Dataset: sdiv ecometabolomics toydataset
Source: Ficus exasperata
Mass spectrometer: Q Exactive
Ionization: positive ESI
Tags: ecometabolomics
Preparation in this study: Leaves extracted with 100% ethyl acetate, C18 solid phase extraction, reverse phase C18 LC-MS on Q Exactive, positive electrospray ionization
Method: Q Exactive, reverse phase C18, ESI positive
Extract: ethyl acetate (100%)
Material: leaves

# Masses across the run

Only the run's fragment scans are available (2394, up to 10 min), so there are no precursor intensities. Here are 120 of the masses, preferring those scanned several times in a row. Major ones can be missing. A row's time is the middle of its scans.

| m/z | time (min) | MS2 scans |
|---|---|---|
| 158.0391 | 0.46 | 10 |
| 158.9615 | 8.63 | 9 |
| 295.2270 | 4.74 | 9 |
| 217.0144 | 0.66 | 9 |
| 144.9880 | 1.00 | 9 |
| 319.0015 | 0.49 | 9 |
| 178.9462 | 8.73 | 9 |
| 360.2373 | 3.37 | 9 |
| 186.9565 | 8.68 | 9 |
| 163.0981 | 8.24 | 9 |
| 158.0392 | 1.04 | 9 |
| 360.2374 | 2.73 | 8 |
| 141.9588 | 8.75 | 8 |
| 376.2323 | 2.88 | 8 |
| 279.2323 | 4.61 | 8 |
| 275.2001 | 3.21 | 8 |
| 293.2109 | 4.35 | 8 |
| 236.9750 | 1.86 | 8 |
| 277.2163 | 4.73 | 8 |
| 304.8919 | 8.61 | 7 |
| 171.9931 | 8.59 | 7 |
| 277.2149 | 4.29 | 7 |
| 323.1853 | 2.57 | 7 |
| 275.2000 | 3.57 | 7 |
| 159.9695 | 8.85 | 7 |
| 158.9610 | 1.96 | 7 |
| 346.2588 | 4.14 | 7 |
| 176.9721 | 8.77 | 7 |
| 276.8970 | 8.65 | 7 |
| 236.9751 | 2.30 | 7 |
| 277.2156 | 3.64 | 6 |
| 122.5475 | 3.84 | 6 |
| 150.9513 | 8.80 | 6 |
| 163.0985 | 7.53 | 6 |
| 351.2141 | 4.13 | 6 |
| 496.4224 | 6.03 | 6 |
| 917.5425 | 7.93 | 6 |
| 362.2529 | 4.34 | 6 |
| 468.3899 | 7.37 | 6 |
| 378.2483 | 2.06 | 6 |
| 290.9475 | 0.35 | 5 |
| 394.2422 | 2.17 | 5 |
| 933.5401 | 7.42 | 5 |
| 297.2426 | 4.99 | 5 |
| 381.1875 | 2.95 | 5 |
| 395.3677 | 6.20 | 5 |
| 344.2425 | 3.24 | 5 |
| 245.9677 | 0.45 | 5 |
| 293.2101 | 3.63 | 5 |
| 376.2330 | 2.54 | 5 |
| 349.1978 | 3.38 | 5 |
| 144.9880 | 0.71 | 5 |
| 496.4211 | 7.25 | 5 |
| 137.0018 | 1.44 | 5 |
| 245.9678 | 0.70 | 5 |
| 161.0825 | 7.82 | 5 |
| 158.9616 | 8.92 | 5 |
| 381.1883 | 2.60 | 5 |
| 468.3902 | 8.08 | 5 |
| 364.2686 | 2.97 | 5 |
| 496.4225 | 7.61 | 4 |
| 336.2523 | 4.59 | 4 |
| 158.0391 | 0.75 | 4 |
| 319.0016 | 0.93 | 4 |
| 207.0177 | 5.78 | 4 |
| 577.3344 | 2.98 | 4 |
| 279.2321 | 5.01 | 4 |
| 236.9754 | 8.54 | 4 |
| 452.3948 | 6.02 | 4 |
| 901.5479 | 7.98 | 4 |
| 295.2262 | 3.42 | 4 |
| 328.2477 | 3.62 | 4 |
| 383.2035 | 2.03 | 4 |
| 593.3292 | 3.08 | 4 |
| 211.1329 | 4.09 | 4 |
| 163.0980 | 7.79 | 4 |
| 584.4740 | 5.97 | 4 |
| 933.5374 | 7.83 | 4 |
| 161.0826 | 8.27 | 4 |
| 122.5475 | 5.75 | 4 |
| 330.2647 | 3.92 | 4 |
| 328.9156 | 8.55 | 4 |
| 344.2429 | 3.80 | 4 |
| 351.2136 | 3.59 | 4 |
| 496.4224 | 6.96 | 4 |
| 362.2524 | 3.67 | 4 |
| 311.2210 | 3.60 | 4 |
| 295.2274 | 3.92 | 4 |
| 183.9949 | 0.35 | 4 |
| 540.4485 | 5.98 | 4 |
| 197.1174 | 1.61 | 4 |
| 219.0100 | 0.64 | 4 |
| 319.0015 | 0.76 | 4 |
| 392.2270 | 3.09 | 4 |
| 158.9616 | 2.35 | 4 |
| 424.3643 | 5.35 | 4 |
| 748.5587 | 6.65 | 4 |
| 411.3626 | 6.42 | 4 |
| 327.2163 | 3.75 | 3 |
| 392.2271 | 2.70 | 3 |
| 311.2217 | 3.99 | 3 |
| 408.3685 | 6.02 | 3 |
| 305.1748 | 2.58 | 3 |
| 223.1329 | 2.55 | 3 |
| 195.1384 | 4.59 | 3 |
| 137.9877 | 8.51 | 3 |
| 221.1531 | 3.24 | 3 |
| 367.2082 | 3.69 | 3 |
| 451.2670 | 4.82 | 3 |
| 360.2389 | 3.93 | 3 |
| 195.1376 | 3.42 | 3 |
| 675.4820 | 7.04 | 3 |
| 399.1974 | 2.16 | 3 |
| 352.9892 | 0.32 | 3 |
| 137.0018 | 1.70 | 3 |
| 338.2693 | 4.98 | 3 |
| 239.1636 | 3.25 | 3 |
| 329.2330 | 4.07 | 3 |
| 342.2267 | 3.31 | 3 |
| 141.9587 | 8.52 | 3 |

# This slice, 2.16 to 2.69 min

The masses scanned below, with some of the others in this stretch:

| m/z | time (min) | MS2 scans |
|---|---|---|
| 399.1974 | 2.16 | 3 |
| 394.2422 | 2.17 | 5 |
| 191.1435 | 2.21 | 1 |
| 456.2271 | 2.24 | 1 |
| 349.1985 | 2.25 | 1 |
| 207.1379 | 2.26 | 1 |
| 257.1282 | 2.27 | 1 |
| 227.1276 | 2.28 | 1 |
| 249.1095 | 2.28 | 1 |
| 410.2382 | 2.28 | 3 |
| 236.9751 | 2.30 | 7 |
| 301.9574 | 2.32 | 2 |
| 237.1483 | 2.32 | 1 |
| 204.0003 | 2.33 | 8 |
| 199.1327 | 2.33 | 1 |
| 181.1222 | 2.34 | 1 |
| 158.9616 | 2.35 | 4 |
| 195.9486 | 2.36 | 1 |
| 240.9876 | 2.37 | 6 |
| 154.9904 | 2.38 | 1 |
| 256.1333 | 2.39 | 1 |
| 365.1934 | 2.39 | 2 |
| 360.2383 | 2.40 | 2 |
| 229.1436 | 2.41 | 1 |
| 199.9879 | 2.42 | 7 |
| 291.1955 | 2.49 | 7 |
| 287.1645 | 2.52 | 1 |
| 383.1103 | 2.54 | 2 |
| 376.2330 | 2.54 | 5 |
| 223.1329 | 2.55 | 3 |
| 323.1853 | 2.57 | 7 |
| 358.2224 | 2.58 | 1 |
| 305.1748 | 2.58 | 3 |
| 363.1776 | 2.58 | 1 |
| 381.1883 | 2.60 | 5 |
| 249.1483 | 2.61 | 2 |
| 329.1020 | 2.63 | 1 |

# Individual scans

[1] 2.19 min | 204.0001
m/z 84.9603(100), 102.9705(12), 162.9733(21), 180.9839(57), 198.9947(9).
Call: Reads as inorganic or metal-containing ion. Estimated probability 0.80.

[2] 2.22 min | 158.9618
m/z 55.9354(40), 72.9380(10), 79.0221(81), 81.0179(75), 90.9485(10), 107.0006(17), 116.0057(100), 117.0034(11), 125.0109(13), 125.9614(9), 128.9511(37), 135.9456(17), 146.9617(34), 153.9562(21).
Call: Reads as salt cluster ion. Estimated probability 0.80.

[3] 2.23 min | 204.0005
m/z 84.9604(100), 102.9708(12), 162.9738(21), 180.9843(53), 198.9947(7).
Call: Reads as inorganic or metal-containing ion. Estimated probability 0.80.

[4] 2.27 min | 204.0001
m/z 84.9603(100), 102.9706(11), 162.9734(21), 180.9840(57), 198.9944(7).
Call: Reads as inorganic or metal-containing ion. Estimated probability 0.80.

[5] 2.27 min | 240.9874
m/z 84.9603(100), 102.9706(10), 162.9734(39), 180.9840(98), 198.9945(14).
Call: Reads as inorganic or metal-containing ion. Estimated probability 0.80.

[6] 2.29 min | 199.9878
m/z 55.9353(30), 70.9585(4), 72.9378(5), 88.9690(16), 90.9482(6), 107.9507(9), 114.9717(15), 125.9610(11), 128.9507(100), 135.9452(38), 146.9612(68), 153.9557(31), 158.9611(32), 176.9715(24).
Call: Reads as inorganic or metal-containing ion. Estimated probability 0.80.

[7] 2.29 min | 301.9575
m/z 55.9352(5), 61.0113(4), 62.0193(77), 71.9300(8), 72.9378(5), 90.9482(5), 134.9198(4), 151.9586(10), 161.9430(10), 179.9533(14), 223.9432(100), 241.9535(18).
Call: Reads as inorganic or metal-containing ion. Estimated probability 0.80.

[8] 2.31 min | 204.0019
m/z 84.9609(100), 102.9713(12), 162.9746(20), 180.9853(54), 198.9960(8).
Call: Reads as inorganic or metal-containing ion. Estimated probability 0.80.

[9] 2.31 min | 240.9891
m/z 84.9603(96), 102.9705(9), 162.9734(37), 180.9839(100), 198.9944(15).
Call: Reads as inorganic or metal-containing ion. Estimated probability 0.80.

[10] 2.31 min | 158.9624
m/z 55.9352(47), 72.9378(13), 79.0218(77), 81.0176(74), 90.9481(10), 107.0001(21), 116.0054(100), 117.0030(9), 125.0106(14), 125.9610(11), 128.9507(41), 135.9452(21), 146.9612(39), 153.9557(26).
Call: Reads as salt cluster ion. Estimated probability 0.80.

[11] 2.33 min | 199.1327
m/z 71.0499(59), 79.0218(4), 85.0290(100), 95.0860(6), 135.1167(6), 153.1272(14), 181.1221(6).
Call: Likely formula C11H18O3 ([M+H]+, ion C11H19O3+). Estimated probability 0.93.
Peaks: 181.1221 C11H17O2+ loss of H2O; 153.1272 C10H17O+ loss of CH2O2; 135.1167 C10H15+ loss of CH2O2 + H2O; 95.0860 C7H11+ loss of C4H8O3; 85.0290 C4H5O2+ loss of C7H14O; 71.0499 C4H7O+ loss of C7H12O2

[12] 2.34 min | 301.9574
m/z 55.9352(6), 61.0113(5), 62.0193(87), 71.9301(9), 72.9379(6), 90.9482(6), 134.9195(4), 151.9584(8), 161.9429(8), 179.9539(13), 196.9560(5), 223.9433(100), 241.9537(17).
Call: Reads as inorganic or metal-containing ion. Estimated probability 0.80.

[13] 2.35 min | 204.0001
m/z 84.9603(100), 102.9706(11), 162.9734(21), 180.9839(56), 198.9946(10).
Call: Reads as inorganic or metal-containing ion. Estimated probability 0.80.

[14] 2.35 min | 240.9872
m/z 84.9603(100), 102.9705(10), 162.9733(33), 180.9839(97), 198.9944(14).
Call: Reads as inorganic or metal-containing ion. This scan alone may not settle the call. Estimated probability 0.78.

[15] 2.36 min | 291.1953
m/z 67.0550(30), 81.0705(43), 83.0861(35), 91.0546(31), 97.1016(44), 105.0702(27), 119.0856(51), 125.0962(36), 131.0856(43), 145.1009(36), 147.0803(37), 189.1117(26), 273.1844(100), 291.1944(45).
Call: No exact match. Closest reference: FA 18:2;O3 ([M+H-2H2O]+ 293.2111), shifted by -2.0157 (-H2). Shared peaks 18, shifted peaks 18. Ion formula C18H27O3+. Treat the relationship as a lead only.
Peaks: 291.1944 C18H27O3+ precursor; 273.1844 C18H25O2+ loss of H2O; 147.0803 C10H11O+ loss of C8H16O2; 145.1009 C11H13+ loss of C7H14O3; 131.0856 C10H11+ loss of C8H16O3; 125.0962 C8H13O+ loss of C10H14O2; 119.0856 C9H11+ loss of C9H16O3; 105.0702 C8H9+ loss of C10H18O3; 97.1016 C7H13+ loss of C11H14O3; 91.0546 C7H7+; 83.0861 C6H11+; 81.0705 C6H9+; 67.0550 C5H7+

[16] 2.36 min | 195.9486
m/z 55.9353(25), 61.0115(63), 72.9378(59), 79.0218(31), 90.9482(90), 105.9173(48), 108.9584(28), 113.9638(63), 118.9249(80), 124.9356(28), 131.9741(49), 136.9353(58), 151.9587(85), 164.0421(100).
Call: Reads as inorganic or metal-containing ion. Estimated probability 0.80.

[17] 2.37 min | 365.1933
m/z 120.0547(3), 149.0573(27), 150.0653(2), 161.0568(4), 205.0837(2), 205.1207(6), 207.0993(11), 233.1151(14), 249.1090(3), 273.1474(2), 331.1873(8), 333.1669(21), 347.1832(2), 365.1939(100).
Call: Likely formula C18H30O6 ([M+Na]+, ion C18H30NaO6+). This scan alone may not settle the call. Estimated probability 0.92.
Peaks: 365.1939 C18H30NaO6+ precursor; 347.1832 C18H28NaO5+ loss of H2O; 333.1669 C17H26NaO5+ loss of CH4O; 249.1090 C12H18NaO4+ loss of C6H12O2; 233.1151 C12H18NaO3+ loss of C6H12O3; 207.0993 C10H16NaO3+ loss of C8H14O3; 205.0837 C10H14NaO3+ loss of C8H16O3; 161.0568 C8H10NaO2+; 149.0573 C7H10NaO2+

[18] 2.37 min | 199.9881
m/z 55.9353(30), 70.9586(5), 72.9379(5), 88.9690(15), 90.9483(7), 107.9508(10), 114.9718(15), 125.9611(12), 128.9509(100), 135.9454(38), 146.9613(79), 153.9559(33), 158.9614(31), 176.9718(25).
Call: Reads as inorganic or metal-containing ion. Estimated probability 0.80.

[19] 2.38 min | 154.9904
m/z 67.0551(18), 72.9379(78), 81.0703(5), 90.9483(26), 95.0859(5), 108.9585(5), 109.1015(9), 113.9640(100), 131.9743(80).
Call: Reads as inorganic or metal-containing ion. Estimated probability 0.80.

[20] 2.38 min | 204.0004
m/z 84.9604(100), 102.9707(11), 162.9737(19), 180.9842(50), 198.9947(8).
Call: Reads as inorganic or metal-containing ion. Estimated probability 0.80.

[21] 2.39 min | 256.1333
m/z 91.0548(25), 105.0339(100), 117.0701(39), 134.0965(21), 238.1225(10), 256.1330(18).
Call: Likely formula C16H17NO2 ([M+H]+, ion C16H18NO2+). Estimated probability 1.00. Likely class: Benzene and substituted derivatives.
Peaks: 256.1330 C16H18NO2+ precursor; 238.1225 C16H16NO+ loss of H2O; 134.0965 C9H12N+ loss of C7H6O2; 117.0701 C9H9+ loss of C7H9NO2; 105.0339 C7H5O+ loss of C9H13NO; 91.0548 C7H7+ loss of C9H11NO2
Ranked candidates for C16H17NO2 [M+H]+: N-Benzoyl-L-phenylalaninol, O=C(NC(CO)Cc1ccccc1)c1ccccc1: 34%; none of these: 66%

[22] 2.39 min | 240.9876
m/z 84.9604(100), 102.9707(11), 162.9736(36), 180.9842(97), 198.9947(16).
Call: Reads as inorganic or metal-containing ion. Estimated probability 0.80.

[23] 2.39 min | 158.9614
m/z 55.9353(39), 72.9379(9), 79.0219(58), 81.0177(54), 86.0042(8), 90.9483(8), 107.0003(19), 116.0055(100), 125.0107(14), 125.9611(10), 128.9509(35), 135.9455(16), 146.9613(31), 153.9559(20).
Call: Reads as salt cluster ion. Estimated probability 0.80.

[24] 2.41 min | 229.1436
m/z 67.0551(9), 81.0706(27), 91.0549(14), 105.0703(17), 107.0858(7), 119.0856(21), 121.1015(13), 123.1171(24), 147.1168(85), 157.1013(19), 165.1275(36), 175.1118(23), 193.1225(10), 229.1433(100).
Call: [M+H]+ of FA 12:2;O2, C12H20O4; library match, given at the level the spectrum supports.
Peaks: 229.1433 C12H21O4+ precursor; 193.1225 C12H17O2+ loss of 2 H2O; 175.1118 C12H15O+ loss of 3 H2O; 165.1275 C11H17O+ loss of CH2O2 + H2O; 157.1013 C12H13+; 147.1168 C11H15+; 123.1171 C9H15+ loss of C3H6O4; 121.1015 C9H13+ loss of C3H8O4; 119.0856 C9H11+; 107.0858 C8H11+ loss of C4H10O4; 105.0703 C8H9+; 91.0549 C7H7+; 81.0706 C6H9+ loss of C6H12O4; 67.0551 C5H7+ loss of C7H14O4

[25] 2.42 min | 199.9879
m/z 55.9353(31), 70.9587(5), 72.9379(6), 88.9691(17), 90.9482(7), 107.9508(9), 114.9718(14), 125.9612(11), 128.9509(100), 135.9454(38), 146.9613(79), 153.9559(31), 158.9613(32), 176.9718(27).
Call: Reads as inorganic or metal-containing ion. Estimated probability 0.80.

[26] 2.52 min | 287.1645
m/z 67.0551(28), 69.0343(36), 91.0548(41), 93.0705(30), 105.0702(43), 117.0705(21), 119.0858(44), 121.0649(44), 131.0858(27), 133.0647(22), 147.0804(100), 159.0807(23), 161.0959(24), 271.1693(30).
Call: Tentative composition C18H23O3+. Estimated probability 0.83.
Peaks: 161.0959 C11H13O+ loss of C7H10O2; 159.0807 C11H11O+ loss of C7H12O2; 147.0804 C10H11O+ loss of C8H12O2; 133.0647 C9H9O+ loss of C9H14O2; 131.0858 C10H11+ loss of C8H12O3; 121.0649 C8H9O+ loss of C10H14O2; 119.0858 C9H11+ loss of C9H12O3; 117.0705 C9H9+ loss of C9H14O3; 105.0702 C8H9+ loss of C10H14O3; 93.0705 C7H9+ loss of C11H14O3; 91.0548 C7H7+ loss of C11H16O3; 69.0343 C4H5O+; 67.0551 C5H7+

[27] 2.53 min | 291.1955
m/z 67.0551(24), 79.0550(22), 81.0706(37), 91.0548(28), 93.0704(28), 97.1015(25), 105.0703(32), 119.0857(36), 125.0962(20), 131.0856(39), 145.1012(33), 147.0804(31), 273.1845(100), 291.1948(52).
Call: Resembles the [M+H-2H2O]+ spectrum of FA 18:2;O3 (m/z 293.2111); the precursor differs by -H2. 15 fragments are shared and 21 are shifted. Ion formula C18H27O3+. The scaffold is a hypothesis.
Peaks: 291.1948 C18H27O3+ precursor; 273.1845 C18H25O2+ loss of H2O; 147.0804 C10H11O+ loss of C8H16O2; 145.1012 C11H13+ loss of C7H14O3; 131.0856 C10H11+ loss of C8H16O3; 125.0962 C8H13O+ loss of C10H14O2; 119.0857 C9H11+ loss of C9H16O3; 105.0703 C8H9+ loss of C10H18O3; 97.1015 C7H13+ loss of C11H14O3; 93.0704 C7H9+ loss of C11H18O3; 91.0548 C7H7+; 81.0706 C6H9+; 79.0550 C6H7+; 67.0551 C5H7+

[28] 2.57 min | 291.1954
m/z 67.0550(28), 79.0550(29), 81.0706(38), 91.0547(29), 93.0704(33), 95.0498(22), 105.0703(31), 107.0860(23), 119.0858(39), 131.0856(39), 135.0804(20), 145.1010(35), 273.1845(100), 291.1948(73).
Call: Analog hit: FA 18:2;O3 | [M+H-2H2O]+ | delta -2.0157 | -H2. (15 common, 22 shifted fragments) Ion formula C18H27O3+. The formula is firmer than the structure.
Peaks: 291.1948 C18H27O3+ precursor; 273.1845 C18H25O2+ loss of H2O; 145.1010 C11H13+ loss of C7H14O3; 135.0804 C9H11O+ loss of C9H16O2; 131.0856 C10H11+ loss of C8H16O3; 119.0858 C9H11+ loss of C9H16O3; 107.0860 C8H11+ loss of C10H16O3; 105.0703 C8H9+ loss of C10H18O3; 95.0498 C6H7O+ loss of C12H20O2; 93.0704 C7H9+ loss of C11H18O3; 91.0547 C7H7+; 81.0706 C6H9+; 79.0550 C6H7+; 67.0550 C5H7+

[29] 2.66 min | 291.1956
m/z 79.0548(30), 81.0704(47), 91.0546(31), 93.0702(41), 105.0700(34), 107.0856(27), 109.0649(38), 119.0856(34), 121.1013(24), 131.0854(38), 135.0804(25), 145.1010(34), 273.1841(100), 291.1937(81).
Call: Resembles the [M+H-2H2O]+ spectrum of FA 18:2;O3 (m/z 293.2111); the precursor differs by -H2. (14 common, 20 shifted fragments) Ion formula C18H27O3+. The link is tentative.
Peaks: 291.1937 C18H27O3+ precursor; 273.1841 C18H25O2+ loss of H2O; 145.1010 C11H13+ loss of C7H14O3; 135.0804 C9H11O+ loss of C9H16O2; 131.0854 C10H11+ loss of C8H16O3; 121.1013 C9H13+ loss of C9H14O3; 119.0856 C9H11+ loss of C9H16O3; 109.0649 C7H9O+ loss of C11H18O2; 107.0856 C8H11+ loss of C10H16O3; 105.0700 C8H9+ loss of C10H18O3; 93.0702 C7H9+ loss of C11H18O3; 91.0546 C7H7+; 81.0704 C6H9+; 79.0548 C6H7+

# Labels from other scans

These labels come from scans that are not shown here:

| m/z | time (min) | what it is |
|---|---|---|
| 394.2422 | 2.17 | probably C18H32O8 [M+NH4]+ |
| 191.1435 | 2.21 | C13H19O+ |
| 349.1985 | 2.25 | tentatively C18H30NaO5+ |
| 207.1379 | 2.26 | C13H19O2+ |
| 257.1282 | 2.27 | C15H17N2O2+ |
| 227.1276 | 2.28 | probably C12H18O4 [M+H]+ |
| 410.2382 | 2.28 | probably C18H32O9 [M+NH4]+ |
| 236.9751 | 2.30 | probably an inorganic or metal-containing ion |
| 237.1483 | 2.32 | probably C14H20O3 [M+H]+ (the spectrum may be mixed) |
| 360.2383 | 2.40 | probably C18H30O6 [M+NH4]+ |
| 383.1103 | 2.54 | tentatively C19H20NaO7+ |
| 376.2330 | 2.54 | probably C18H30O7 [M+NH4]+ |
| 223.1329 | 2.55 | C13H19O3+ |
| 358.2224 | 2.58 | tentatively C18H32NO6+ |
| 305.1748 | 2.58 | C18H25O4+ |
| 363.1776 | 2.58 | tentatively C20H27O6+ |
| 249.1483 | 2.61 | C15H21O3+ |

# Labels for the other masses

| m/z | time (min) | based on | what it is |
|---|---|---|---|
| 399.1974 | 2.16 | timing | probably [M+Na]+ of the molecule that gives 394.2422 (C18H32O8) |
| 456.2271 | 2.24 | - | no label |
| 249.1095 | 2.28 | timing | probably [M+Na]+ of the molecule that gives 227.1276 (C12H18O4) |
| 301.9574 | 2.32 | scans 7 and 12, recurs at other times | probably an inorganic or metal-containing ion (perhaps background, or a peak's tail) |
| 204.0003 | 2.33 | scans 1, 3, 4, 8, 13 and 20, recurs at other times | probably an inorganic or metal-containing ion (perhaps background, or a peak's tail) |
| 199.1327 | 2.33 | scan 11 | probably C11H18O3 [M+H]+ |
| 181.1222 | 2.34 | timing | probably [M+H-H2O]+ of the molecule that gives 199.1327 (C11H18O3) |
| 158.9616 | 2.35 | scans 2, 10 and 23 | probably a salt cluster ion |
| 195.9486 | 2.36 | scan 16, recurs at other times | probably an inorganic or metal-containing ion (perhaps background, or a peak's tail) |
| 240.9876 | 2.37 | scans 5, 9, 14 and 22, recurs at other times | probably an inorganic or metal-containing ion (perhaps background, or a peak's tail) |
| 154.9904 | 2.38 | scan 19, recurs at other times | probably an inorganic or metal-containing ion (perhaps background, or a peak's tail) |
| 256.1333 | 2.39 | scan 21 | probably C16H17NO2 [M+H]+ |
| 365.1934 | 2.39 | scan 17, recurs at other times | probably C18H30O6 [M+Na]+ (perhaps background, or a peak's tail) |
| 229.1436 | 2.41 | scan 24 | putatively FA 12:2;O2, C12H20O4 [M+H]+ |
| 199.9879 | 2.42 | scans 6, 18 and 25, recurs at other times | probably an inorganic or metal-containing ion (perhaps background, or a peak's tail) |
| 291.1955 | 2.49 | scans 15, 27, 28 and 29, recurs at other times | C18H27O3+ (perhaps background, or a peak's tail) |
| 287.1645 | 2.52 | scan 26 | tentatively C18H23O3+ |
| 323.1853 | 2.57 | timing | probably [M+H-2H2O]+ of the molecule that gives 376.2330 (C18H30O7) |
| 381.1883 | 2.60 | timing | probably [M+Na]+ of the molecule that gives 376.2330 (C18H30O7) |
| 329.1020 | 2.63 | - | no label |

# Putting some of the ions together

- At 2.17 min, 2 masses probably come from one molecule, C18H32O8: 394.2422 [M+NH4]+ and 399.1974 [M+Na]+.
- At 2.28 min, 2 masses probably come from one molecule, C12H18O4: 227.1276 [M+H]+ and 249.1095 [M+Na]+.
- At 2.33 min, 2 masses probably come from one molecule, C11H18O3: 199.1327 [M+H]+ and 181.1222 [M+H-H2O]+.
- At 2.54 min, 3 masses probably come from one molecule, C18H30O7: 376.2330 [M+NH4]+, 381.1883 [M+Na]+ and 323.1853 [M+H-2H2O]+.